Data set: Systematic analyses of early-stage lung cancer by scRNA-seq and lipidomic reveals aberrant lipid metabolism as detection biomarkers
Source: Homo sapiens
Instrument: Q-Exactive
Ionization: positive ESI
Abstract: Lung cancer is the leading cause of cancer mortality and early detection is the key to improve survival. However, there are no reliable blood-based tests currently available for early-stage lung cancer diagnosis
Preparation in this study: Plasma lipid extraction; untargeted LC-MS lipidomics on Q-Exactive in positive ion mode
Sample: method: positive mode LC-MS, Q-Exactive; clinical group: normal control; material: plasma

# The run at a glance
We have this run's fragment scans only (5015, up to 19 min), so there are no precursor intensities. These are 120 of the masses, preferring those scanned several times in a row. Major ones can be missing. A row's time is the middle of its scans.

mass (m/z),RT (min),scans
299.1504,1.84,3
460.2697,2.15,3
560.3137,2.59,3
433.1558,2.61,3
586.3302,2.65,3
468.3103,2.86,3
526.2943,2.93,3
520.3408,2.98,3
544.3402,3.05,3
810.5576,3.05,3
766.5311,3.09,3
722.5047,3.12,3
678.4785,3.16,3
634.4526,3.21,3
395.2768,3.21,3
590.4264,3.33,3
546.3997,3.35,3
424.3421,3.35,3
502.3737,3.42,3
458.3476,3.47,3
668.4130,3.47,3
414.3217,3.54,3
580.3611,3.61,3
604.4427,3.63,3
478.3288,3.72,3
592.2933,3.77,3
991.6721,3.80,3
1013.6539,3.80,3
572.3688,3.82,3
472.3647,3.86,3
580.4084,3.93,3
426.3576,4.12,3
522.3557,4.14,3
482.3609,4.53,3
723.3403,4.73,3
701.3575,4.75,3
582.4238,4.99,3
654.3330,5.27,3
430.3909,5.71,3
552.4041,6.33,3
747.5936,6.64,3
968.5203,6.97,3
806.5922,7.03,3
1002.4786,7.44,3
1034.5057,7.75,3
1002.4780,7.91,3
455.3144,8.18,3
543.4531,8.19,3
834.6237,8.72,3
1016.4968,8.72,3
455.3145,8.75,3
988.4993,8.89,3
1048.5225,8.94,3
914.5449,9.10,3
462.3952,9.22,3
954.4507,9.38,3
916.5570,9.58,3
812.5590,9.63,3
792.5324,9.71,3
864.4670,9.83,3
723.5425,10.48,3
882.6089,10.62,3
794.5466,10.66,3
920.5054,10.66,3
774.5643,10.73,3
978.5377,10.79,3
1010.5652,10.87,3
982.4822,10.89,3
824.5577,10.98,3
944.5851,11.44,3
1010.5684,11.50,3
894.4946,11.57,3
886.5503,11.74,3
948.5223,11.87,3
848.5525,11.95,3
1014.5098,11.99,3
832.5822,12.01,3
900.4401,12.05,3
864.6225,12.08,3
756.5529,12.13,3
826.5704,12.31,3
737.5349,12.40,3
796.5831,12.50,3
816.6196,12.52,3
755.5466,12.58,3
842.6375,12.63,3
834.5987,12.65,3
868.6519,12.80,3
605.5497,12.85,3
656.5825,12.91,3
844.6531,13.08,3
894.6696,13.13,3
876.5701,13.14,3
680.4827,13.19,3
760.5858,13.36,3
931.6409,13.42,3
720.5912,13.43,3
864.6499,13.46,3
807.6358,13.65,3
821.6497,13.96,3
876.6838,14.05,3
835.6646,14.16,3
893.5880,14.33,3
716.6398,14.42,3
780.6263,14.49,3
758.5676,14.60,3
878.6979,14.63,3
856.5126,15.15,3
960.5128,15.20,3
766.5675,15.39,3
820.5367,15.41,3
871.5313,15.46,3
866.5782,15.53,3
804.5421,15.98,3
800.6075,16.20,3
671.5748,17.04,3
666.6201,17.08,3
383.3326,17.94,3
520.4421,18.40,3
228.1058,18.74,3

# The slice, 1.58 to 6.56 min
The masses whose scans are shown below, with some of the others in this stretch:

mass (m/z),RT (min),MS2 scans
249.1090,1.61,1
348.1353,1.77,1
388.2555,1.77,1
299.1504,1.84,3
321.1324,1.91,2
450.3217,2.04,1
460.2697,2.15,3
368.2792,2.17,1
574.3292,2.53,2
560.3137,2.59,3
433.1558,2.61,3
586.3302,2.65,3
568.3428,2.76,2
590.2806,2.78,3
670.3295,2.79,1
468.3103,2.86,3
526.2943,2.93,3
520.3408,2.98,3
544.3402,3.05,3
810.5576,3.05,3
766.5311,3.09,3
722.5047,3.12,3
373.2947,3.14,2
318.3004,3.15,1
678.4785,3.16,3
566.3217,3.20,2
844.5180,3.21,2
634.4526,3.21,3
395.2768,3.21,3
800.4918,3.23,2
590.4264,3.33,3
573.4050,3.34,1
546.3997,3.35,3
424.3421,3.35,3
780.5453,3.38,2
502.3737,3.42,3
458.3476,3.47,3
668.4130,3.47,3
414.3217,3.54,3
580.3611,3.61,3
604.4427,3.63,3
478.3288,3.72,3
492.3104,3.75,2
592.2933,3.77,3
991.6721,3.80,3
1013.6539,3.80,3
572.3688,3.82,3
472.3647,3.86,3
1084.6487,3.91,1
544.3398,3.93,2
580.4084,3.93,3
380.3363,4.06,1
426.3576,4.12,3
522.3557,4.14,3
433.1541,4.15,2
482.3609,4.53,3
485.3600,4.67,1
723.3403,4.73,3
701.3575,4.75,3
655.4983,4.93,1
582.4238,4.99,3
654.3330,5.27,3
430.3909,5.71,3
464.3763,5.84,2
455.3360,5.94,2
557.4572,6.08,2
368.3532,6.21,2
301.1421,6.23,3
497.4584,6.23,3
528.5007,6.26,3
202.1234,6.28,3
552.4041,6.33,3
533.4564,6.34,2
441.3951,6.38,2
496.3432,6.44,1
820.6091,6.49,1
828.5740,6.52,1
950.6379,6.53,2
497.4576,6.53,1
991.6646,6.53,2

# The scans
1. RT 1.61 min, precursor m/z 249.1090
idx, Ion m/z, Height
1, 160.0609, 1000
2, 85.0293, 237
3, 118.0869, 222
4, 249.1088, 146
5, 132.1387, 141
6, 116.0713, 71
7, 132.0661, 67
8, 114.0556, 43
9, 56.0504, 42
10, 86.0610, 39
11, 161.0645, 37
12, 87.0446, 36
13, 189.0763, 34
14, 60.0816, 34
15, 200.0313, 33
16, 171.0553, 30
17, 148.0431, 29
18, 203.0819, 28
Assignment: Likely formula C9H16N2O6 ([M+H]+, ion C9H17N2O6+). Likely class: Carboxylic acids and derivatives.
Fragment ions:
m/z 249.1088 C9H17N2O6+ (precursor)
m/z 160.0609 C6H10NO4+
m/z 132.0661 C5H10NO3+
m/z 118.0869 C5H12NO2+
m/z 116.0713 C5H10NO2+
m/z 114.0556 C5H8NO2+
m/z 85.0293 C4H5O2+
m/z 56.0504 C3H6N+
Possible structures for C9H16N2O6 [M+H]+ (probability):
12% 2-[2-[bis(carboxymethyl)amino]ethyl-methylamino]acetic acid, CN(CCN(CC(=O)O)CC(=O)O)CC(=O)O
4% CC(NCCNC(CC(=O)O)C(=O)O)C(=O)O (in silico)
84% none of these

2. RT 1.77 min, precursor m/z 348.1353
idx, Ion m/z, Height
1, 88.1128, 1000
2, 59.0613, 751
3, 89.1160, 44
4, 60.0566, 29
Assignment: Small ions: 88.1128 C5H14N+, 59.0613 C2H7N2+. Ranked ion formulas (unconfirmed): C20H18N3O3+, score 0.32. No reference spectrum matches.

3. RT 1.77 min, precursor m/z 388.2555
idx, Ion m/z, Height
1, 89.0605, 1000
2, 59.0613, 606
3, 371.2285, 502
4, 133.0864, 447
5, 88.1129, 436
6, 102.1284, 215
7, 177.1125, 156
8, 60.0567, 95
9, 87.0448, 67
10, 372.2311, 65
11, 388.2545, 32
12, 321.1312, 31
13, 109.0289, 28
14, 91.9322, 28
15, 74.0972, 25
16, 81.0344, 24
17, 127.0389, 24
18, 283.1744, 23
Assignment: Composition C16H38NO9+; not identified further.
Fragment ions:
m/z 388.2545 C16H38NO9+ (precursor)
m/z 371.2285 C16H35O9+
m/z 177.1125 C8H17O4+
m/z 133.0864 C6H13O3+
m/z 89.0605 C4H9O2+
m/z 87.0448 C4H7O2+

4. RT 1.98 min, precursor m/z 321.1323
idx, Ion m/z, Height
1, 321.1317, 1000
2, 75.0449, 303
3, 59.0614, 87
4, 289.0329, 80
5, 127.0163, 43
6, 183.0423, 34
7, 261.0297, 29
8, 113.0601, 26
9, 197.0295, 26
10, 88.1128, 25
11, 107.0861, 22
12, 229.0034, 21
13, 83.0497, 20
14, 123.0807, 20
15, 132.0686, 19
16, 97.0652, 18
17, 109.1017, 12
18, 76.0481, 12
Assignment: Likely formula C15H22O6 ([M+Na]+, ion C15H22NaO6+). Another ion of the same compound would help confirm this.
Fragment ions:
m/z 321.1317 C15H22NaO6+ (precursor)
m/z 127.0163 C7H4NaO+
m/z 123.0807 C8H11O+
m/z 113.0601 C6H9O2+
m/z 109.1017 C8H13+
m/z 107.0861 C8H11+
m/z 97.0652 C6H9O+
m/z 83.0497 C5H7O+
m/z 75.0449 C3H7O2+

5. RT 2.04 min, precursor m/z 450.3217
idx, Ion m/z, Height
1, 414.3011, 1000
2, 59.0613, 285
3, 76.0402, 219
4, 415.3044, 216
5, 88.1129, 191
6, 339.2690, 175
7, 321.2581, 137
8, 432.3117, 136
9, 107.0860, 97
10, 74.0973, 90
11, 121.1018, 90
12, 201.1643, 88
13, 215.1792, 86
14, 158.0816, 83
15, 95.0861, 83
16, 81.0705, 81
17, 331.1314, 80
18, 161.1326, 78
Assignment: [M+H]+ of C26H43NO5. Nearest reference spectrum Glycoursodeoxycholic acid, CC(CCC(=O)NCC(=O)O)C1CCC2C3C(O)CC4CC(O)CCC4(C)C3CCC12C; the fit is partial, so an isomer is as likely. Could also be glycodeoxycholic acid (CC(CCC(=O)NCC(=O)O)C1CCC2C3CCC4CC(O)CCC4(C)C3CC(O)C12C).
Fragment ions:
m/z 432.3117 C26H42NO4+
m/z 414.3011 C26H40NO3+
m/z 339.2690 C24H35O+
m/z 321.2581 C24H33+
m/z 215.1792 C16H23+
m/z 201.1643 C15H21+
m/z 161.1326 C12H17+
m/z 158.0816 C7H12NO3+
m/z 121.1018 C9H13+
m/z 107.0860 C8H11+
m/z 95.0861 C7H11+
m/z 81.0705 C6H9+
m/z 76.0402 C2H6NO2+

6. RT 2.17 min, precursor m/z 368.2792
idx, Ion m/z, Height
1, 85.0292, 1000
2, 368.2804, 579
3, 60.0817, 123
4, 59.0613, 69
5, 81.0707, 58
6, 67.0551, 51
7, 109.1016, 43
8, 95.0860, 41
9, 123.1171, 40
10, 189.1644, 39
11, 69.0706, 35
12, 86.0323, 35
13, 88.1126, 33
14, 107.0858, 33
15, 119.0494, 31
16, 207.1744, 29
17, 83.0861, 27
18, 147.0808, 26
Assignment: acylcarnitine; CAR 14:2; C21H37NO4; [M+H]+. The chain is known only by its carbons and double bonds.
Fragment ions:
m/z 368.2804 C21H38NO4+ (precursor)
m/z 109.1016 C8H13+
m/z 95.0860 C7H11+
m/z 85.0292 C4H5O2+
m/z 81.0707 C6H9+
m/z 67.0551 C5H7+
m/z 60.0817 C3H10N+

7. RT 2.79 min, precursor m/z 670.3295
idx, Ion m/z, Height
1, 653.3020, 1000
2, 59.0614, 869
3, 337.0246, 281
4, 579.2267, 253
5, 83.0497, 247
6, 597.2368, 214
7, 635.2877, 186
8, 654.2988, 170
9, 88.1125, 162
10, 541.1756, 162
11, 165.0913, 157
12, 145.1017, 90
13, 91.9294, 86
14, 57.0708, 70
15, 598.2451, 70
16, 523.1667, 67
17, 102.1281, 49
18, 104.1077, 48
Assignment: Precursor ion composition C35H41FN9O4+; no structure assigned.
Fragment ions:
m/z 654.2988 C34H37FN9O4+
m/z 653.3020 C35H38FN8O4+
m/z 635.2877 C35H36FN8O3+
m/z 597.2368 C31H30FN8O4+
m/z 579.2267 C33H30FN5O4+•
m/z 541.1756 C27H22FN8O4+
m/z 145.1017 C11H13+
m/z 104.1077 C5H14NO+
m/z 102.1281 C6H16N+
m/z 88.1125 C5H14N+
m/z 83.0497 C5H7O+
m/z 59.0614 C2H7N2+
m/z 57.0708 C4H9+

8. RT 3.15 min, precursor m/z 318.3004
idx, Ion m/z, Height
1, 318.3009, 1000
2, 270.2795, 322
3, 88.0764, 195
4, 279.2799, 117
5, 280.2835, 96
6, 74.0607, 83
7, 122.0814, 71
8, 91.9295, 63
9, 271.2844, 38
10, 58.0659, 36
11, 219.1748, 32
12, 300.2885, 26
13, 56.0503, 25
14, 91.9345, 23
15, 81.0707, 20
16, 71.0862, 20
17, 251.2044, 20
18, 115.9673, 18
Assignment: Composition C18H40NO3+; not identified further.
Fragment ions:
m/z 318.3009 C18H40NO3+ (precursor)
m/z 270.2795 C17H36NO+
m/z 122.0814 C4H12NO3+
m/z 88.0764 C4H10NO+
m/z 81.0707 C6H9+
m/z 74.0607 C3H8NO+
m/z 71.0862 C5H11+
m/z 58.0659 C3H8N+
m/z 56.0503 C3H6N+

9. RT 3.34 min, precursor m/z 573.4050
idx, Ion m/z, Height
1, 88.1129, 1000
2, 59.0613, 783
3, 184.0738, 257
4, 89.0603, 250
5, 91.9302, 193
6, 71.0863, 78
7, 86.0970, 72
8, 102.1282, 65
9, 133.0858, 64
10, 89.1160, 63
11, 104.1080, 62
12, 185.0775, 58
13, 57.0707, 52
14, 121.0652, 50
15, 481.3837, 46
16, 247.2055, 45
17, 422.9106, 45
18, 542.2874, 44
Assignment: Ion formula probably C31H57O9+. Some main peaks are unassigned, so the spectrum may be mixed.

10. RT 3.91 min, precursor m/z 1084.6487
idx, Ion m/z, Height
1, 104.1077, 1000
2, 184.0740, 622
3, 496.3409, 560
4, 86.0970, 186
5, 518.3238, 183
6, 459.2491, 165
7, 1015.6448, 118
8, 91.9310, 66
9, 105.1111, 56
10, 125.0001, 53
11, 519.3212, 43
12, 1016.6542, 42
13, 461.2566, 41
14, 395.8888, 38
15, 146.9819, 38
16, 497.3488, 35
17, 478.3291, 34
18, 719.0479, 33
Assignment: Small ions: 104.1077 C5H14NO+, 86.0970 C5H12N+. No formula scored well. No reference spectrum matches.

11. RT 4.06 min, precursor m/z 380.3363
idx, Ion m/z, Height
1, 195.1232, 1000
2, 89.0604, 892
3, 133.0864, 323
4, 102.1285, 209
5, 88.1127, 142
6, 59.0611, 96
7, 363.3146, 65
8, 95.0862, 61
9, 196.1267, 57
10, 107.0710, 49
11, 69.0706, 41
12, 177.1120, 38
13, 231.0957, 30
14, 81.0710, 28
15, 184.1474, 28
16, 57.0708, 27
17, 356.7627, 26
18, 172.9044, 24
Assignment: Composition C20H46NO5+; not identified further.
Fragment ions:
m/z 363.3146 C20H43O5+
m/z 195.1232 C8H19O5+
m/z 107.0710 C4H11O3+
m/z 95.0862 C7H11+
m/z 69.0706 C5H9+

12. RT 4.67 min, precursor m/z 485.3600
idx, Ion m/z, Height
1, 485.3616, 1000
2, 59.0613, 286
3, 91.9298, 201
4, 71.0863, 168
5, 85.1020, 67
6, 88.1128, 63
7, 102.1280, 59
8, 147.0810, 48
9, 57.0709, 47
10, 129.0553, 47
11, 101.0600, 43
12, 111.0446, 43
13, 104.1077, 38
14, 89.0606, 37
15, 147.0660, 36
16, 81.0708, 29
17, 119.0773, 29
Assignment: Small ions: 104.1077 C5H14NO+, 102.1280 C6H16N+, 89.0606 C4H9O2+, 88.1128 C5H14N+, 85.1020 C6H13+, 81.0708 C6H9+, 71.0863 C5H11+, 59.0613 C2H7N2+, 57.0709 C4H9+. No formula scored well. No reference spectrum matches.

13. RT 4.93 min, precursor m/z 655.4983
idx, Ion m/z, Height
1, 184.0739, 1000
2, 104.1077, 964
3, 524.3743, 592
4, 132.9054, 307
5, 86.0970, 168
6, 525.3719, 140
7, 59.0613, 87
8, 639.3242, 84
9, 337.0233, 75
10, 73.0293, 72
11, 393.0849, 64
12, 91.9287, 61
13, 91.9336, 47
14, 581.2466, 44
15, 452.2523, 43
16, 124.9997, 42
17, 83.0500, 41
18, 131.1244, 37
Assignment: Ion formula probably C33H72N2O8P+.
Fragment ions:
m/z 525.3719 C25H54N2O7P+
m/z 524.3743 C26H55NO7P+
m/z 184.0739 C5H15NO4P+
m/z 104.1077 C5H14NO+
m/z 86.0970 C5H12N+
m/z 83.0500 C5H7O+
m/z 73.0293 C3H5O2+
m/z 59.0613 C2H7N2+
Possible structures for C33H68NO8P [M+NH4]+ (probability):
13% CCCCCCCCCCCCCCCCCC(=O)OCC(COP(=O)([O-])OCC[N+](C)(C)C)OC(O)CCCCCC (in silico)
87% none of these

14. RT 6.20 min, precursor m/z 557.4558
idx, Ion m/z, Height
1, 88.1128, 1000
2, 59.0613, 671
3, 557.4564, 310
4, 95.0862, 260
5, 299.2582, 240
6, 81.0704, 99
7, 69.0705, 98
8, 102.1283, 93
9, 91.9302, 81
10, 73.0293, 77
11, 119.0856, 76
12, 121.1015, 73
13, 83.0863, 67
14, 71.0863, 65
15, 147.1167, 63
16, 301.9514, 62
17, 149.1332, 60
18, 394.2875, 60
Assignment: Small ions: 149.1332 C11H17+, 121.1015 C9H13+, 102.1283 C6H16N+, 95.0862 C7H11+, 88.1128 C5H14N+, 83.0863 C6H11+, 81.0704 C6H9+, 73.0293 C3H5O2+, 71.0863 C5H11+, 69.0705 C5H9+, 59.0613 C2H7N2+. Ranked ion formulas (unconfirmed): C31H61N2O6+, score 0.09. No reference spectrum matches.

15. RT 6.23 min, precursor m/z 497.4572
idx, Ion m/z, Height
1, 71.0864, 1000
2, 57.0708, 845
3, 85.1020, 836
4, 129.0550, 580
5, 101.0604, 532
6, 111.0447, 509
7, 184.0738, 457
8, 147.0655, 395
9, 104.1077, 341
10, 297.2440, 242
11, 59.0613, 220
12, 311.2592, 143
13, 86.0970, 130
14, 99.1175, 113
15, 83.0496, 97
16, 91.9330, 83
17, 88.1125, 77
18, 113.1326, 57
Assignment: Small ions: 113.1326 C8H17+, 104.1077 C5H14NO+, 99.1175 C7H15+, 88.1125 C5H14N+, 86.0970 C5H12N+, 85.1020 C6H13+, 71.0864 C5H11+, 59.0613 C2H7N2+, 57.0708 C4H9+. No formula scored well. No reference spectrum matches.

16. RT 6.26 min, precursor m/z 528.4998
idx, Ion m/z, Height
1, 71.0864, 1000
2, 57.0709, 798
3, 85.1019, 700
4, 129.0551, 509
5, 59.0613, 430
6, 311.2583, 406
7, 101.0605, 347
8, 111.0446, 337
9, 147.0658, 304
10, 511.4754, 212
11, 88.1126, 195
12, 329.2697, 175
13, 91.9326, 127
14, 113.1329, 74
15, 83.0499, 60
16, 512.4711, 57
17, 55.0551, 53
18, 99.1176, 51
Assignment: Likely formula C32H62O4 ([M+NH4]+, ion C32H66NO4+).
Fragment ions:
m/z 512.4711 C31H62NO4+
m/z 511.4754 C32H63O4+
m/z 329.2697 C19H37O4+
m/z 147.0658 C6H11O4+
m/z 129.0551 C6H9O3+
m/z 113.1329 C8H17+
m/z 111.0446 C6H7O2+
m/z 101.0605 C5H9O2+
m/z 99.1176 C7H15+
m/z 85.1019 C6H13+
m/z 83.0499 C5H7O+
m/z 71.0864 C5H11+
m/z 57.0709 C4H9+
m/z 55.0551 C4H7+
Possible structures for C32H62O4 [M+NH4]+ (probability):
16% bis(11-methyldodecyl) hexanedioate, CC(C)CCCCCCCCCCOC(=O)CCCCC(=O)OCCCCCCCCCCC(C)C
12% ditridecyl hexanedioate, CCCCCCCCCCCCCOC(=O)CCCCC(=O)OCCCCCCCCCCCCC
72% none of these

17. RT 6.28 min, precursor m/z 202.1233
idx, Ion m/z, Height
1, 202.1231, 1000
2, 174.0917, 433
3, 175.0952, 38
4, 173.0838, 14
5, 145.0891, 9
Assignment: Tentatively 6-ethoxy-2,4-dimethylquinoline, CCOc1ccc2nc(C)cc(C)c2c1 (C13H15NO, [M+H]+). Likely class: Quinolines and derivatives.
Fragment ions:
m/z 202.1231 C13H16NO+ (precursor)
m/z 174.0917 C11H12NO+
Possible structures for C13H15NO [M+H]+ (probability):
67% 6-ethoxy-2,4-dimethylquinoline, CCOc1ccc2nc(C)cc(C)c2c1
33% none of these

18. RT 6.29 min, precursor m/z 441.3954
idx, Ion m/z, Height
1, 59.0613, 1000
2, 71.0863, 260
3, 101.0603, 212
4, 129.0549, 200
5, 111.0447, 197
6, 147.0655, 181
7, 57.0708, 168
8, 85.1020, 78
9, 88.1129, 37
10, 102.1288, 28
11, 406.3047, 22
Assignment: Likely formula C27H52O4 ([M+H]+, ion C27H53O4+).
Fragment ions:
m/z 147.0655 C6H11O4+
m/z 129.0549 C6H9O3+
m/z 111.0447 C6H7O2+
m/z 101.0603 C5H9O2+
m/z 85.1020 C6H13+
m/z 71.0863 C5H11+
m/z 57.0708 C4H9+
Possible structures for C27H52O4 [M+H]+ (probability):
14% CCCCCCCCCCCCCOC(=O)CCCCC(=O)OCCCCCCCC (in silico)
86% none of these

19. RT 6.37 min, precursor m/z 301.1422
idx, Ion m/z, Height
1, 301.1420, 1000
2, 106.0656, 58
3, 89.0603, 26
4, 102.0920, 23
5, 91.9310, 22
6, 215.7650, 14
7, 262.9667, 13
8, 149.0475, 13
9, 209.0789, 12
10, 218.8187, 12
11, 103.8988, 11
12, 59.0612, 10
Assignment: Small ions: 106.0656 C7H8N+, 89.0603 C4H9O2+, 59.0612 C2H7N2+. No formula scored well. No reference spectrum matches.

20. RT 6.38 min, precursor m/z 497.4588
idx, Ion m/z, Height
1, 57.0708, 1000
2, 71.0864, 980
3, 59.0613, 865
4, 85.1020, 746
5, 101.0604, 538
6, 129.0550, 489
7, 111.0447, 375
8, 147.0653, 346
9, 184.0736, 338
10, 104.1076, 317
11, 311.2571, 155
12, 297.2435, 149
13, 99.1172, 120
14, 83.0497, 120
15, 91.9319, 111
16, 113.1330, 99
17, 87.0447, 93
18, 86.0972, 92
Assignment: Small ions: 113.1330 C8H17+, 104.1076 C5H14NO+, 99.1172 C7H15+, 87.0447 C4H7O2+, 86.0972 C5H12N+, 85.1020 C6H13+, 71.0864 C5H11+, 59.0613 C2H7N2+, 57.0708 C4H9+. No formula scored well. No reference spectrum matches.

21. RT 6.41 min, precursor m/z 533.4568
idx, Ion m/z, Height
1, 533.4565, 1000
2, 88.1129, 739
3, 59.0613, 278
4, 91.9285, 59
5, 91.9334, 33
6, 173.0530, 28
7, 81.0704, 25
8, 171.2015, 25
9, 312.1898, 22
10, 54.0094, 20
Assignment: Composition C32H62NaO4+; not identified further. Another ion of the same compound would help confirm this. Some main peaks are unassigned, so the spectrum may be mixed.

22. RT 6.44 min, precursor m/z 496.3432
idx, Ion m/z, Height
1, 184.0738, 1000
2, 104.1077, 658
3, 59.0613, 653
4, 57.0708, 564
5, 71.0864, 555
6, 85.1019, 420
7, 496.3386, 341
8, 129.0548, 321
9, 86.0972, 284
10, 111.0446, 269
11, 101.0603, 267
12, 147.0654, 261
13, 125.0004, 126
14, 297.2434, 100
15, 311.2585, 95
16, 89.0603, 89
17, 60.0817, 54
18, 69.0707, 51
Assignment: Composition C24H51NO7P+; not identified further.
Fragment ions:
m/z 496.3386 C24H51NO7P+ (precursor)
m/z 311.2585 C19H35O3+
m/z 297.2434 C18H33O3+
m/z 184.0738 C5H15NO4P+
m/z 147.0654 C6H11O4+
m/z 129.0548 C6H9O3+
m/z 125.0004 C2H6O4P+
m/z 111.0446 C6H7O2+
m/z 104.1077 C5H14NO+
m/z 101.0603 C5H9O2+
m/z 86.0972 C5H12N+
m/z 85.1019 C6H13+
m/z 71.0864 C5H11+
m/z 69.0707 C5H9+
m/z 60.0817 C3H10N+
m/z 57.0708 C4H9+

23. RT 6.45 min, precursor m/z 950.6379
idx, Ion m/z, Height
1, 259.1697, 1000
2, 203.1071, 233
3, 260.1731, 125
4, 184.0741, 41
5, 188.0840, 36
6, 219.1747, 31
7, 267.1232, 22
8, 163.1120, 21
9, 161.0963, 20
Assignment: Ion formula probably C56H88NO11+.
Fragment ions:
m/z 259.1697 C17H23O2+
m/z 203.1071 C13H15O2+

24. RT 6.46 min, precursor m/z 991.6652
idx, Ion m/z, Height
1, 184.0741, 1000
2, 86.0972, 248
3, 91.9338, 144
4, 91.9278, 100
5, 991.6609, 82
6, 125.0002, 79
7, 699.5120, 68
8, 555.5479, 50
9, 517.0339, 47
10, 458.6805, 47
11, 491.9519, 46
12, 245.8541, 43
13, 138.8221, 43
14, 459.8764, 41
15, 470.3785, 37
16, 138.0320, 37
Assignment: Tentatively the lipid LPC 16:0 or its isomer PC O-16:0 (C24H50NO7P, [2M+H]+). Another ion of the same compound would help confirm this.
Fragment ions:
m/z 699.5120 C36H77O8P2+
m/z 555.5479 C34H71N2O3+
m/z 184.0741 C5H15NO4P+
m/z 125.0002 C2H6O4P+
m/z 86.0972 C5H12N+

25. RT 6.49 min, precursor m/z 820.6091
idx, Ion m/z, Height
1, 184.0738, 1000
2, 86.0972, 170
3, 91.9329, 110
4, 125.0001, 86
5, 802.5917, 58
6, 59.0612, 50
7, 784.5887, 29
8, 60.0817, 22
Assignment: Small ions: 86.0972 C5H12N+, 59.0612 C2H7N2+. No formula scored well. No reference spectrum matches.

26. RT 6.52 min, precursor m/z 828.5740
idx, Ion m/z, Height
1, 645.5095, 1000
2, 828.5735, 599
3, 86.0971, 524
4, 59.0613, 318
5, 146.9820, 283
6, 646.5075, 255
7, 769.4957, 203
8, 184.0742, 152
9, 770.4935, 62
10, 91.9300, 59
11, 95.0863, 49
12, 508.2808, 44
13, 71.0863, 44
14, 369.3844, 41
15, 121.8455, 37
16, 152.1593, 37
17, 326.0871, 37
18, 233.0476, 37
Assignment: Tentatively the lipid PC 35:1;O2 (C43H84NO10P, [M+Na]+).
Fragment ions:
m/z 828.5735 C43H84NNaO10P+ (precursor)
m/z 770.4935 C39H74NNaO10P+
m/z 146.9820 C2H5NaO4P+
m/z 95.0863 C7H11+
m/z 86.0971 C5H12N+
m/z 71.0863 C5H11+

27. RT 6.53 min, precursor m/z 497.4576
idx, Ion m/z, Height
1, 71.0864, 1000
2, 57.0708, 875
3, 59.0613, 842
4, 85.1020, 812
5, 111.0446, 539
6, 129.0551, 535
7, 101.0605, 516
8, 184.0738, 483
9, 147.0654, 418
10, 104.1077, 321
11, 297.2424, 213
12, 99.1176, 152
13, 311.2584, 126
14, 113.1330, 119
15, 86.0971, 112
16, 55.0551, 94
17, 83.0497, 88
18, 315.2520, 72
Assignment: Small ions: 113.1330 C8H17+, 104.1077 C5H14NO+, 99.1176 C7H15+, 86.0971 C5H12N+, 85.1020 C6H13+, 71.0864 C5H11+, 59.0613 C2H7N2+, 57.0708 C4H9+, 55.0551 C4H7+. No formula scored well. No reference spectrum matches.

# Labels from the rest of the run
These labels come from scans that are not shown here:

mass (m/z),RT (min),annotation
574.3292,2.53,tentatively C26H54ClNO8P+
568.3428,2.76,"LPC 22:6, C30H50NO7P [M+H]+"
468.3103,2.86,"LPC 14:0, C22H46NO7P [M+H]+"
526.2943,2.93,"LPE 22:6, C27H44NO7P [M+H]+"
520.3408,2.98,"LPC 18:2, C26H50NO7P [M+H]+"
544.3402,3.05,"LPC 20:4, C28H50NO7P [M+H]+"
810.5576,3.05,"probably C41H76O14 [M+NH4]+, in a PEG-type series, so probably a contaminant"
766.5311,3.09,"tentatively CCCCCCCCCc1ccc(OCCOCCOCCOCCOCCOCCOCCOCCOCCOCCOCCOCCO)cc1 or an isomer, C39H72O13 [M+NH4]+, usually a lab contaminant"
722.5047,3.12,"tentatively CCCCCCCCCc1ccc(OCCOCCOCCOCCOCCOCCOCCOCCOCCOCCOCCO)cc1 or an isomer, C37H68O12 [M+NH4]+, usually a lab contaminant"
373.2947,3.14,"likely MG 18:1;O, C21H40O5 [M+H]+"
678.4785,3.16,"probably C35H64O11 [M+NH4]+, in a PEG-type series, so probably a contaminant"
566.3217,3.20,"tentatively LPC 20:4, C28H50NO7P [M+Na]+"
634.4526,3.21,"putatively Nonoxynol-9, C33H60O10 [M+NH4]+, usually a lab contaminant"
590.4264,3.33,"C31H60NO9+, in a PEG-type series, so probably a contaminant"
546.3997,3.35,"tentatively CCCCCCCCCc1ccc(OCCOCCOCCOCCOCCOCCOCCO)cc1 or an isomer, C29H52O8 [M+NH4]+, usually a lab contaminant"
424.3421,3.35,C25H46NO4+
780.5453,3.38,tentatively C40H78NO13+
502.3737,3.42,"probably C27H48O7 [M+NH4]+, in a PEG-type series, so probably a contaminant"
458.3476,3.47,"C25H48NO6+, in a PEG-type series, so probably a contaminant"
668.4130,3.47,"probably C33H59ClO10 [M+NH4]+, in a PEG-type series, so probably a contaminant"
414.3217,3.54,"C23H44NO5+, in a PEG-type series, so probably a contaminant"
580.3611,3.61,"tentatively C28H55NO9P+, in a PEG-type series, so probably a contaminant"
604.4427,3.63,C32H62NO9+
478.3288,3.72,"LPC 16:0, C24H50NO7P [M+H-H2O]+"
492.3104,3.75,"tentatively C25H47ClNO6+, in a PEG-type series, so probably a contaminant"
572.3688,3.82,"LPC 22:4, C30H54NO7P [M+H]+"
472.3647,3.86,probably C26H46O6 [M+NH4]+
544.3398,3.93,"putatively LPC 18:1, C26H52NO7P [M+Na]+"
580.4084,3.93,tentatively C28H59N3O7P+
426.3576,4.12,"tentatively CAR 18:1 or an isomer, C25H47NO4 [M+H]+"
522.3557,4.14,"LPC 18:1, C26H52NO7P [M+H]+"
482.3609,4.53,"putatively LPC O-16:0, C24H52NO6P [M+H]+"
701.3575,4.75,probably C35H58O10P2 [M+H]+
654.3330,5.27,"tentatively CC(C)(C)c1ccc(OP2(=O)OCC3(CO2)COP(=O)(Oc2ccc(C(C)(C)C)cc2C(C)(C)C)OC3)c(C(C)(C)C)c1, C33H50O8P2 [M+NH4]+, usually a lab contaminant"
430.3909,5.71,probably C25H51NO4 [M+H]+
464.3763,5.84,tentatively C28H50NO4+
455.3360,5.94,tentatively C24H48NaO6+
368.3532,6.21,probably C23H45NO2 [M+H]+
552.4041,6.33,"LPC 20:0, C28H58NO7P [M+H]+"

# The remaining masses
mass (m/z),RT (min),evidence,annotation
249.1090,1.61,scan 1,probably C9H16N2O6 [M+H]+
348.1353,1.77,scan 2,unknown
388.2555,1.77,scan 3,C16H38NO9+
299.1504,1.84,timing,probably [M+H]+ of the molecule that gives 321.1324 (C15H22O6)
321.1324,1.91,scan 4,probably C15H22O6 [M+Na]+
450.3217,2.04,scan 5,"tentatively Glycoursodeoxycholic acid or an isomer, C26H43NO5 [M+H]+"
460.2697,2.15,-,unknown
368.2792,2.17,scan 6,"CAR 14:2, C21H37NO4 [M+H]+"
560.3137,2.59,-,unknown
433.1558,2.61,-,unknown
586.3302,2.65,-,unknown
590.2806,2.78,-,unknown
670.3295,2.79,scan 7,C35H41FN9O4+
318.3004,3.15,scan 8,C18H40NO3+
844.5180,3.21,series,"likely an ethoxylated polymer, in a series with steps of C2H4O"
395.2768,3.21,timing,probably [M+Na]+ of the molecule that gives 373.2947 (likely MG 18:1;O)
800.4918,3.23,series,"likely an ethoxylated polymer, in a series with steps of C2H4O"
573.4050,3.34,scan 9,tentatively C31H57O9+ (the spectrum may be mixed)
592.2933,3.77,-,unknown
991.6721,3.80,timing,probably [2M+H]+ of the molecule that gives 478.3288 (LPC 16:0)
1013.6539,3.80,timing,probably [2M+Na]+ of the molecule that gives 478.3288 (LPC 16:0)
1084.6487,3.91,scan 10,unknown
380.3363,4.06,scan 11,C20H46NO5+
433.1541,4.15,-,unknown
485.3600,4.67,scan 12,unknown
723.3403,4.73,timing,probably [M+Na]+ of the molecule that gives 701.3575 (C35H58O10P2)
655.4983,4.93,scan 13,tentatively C33H72N2O8P+
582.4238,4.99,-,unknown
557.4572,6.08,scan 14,unknown
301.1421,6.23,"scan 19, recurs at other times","unknown (perhaps background, or a peak's tail)"
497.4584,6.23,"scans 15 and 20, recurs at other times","unknown (perhaps background, or a peak's tail)"
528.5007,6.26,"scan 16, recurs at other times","probably C32H62O4 [M+NH4]+ (perhaps background, or a peak's tail)"
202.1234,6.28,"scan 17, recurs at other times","tentatively 6-ethoxy-2,4-dimethylquinoline, C13H15NO [M+H]+ (perhaps background, or a peak's tail)"
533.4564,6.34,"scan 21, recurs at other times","probably C32H62NaO4+ (the spectrum may be mixed) (perhaps background, or a peak's tail)"
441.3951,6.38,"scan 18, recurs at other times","probably C27H52O4 [M+H]+ (perhaps background, or a peak's tail)"
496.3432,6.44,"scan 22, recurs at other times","C24H51NO7P+ (perhaps background, or a peak's tail)"
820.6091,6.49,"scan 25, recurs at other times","unknown (perhaps background, or a peak's tail)"
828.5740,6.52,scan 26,"tentatively PC 35:1;O2, C43H84NO10P [M+Na]+"
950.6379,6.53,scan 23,tentatively C56H88NO11+
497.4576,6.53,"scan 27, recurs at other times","unknown (perhaps background, or a peak's tail)"
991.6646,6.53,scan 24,"tentatively LPC 16:0 or its isomer PC O-16:0, C24H50NO7P [2M+H]+, often an added standard"

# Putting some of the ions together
- At 1.91 min, 2 masses probably come from one molecule, C15H22O6: 321.1324 [M+Na]+ and 299.1504 [M+H]+.
- At 3.14 min, 2 masses probably come from one molecule, likely MG 18:1;O (C21H40O5): 373.2947 [M+H]+ and 395.2768 [M+Na]+.
- At 3.72 min, 3 masses probably come from one molecule, LPC 16:0 (C24H50NO7P): 478.3288 [M+H-H2O]+, 991.6721 [2M+H]+ and 1013.6539 [2M+Na]+.
- At 4.75 min, 2 masses probably come from one molecule, C35H58O10P2: 701.3575 [M+H]+ and 723.3403 [M+Na]+.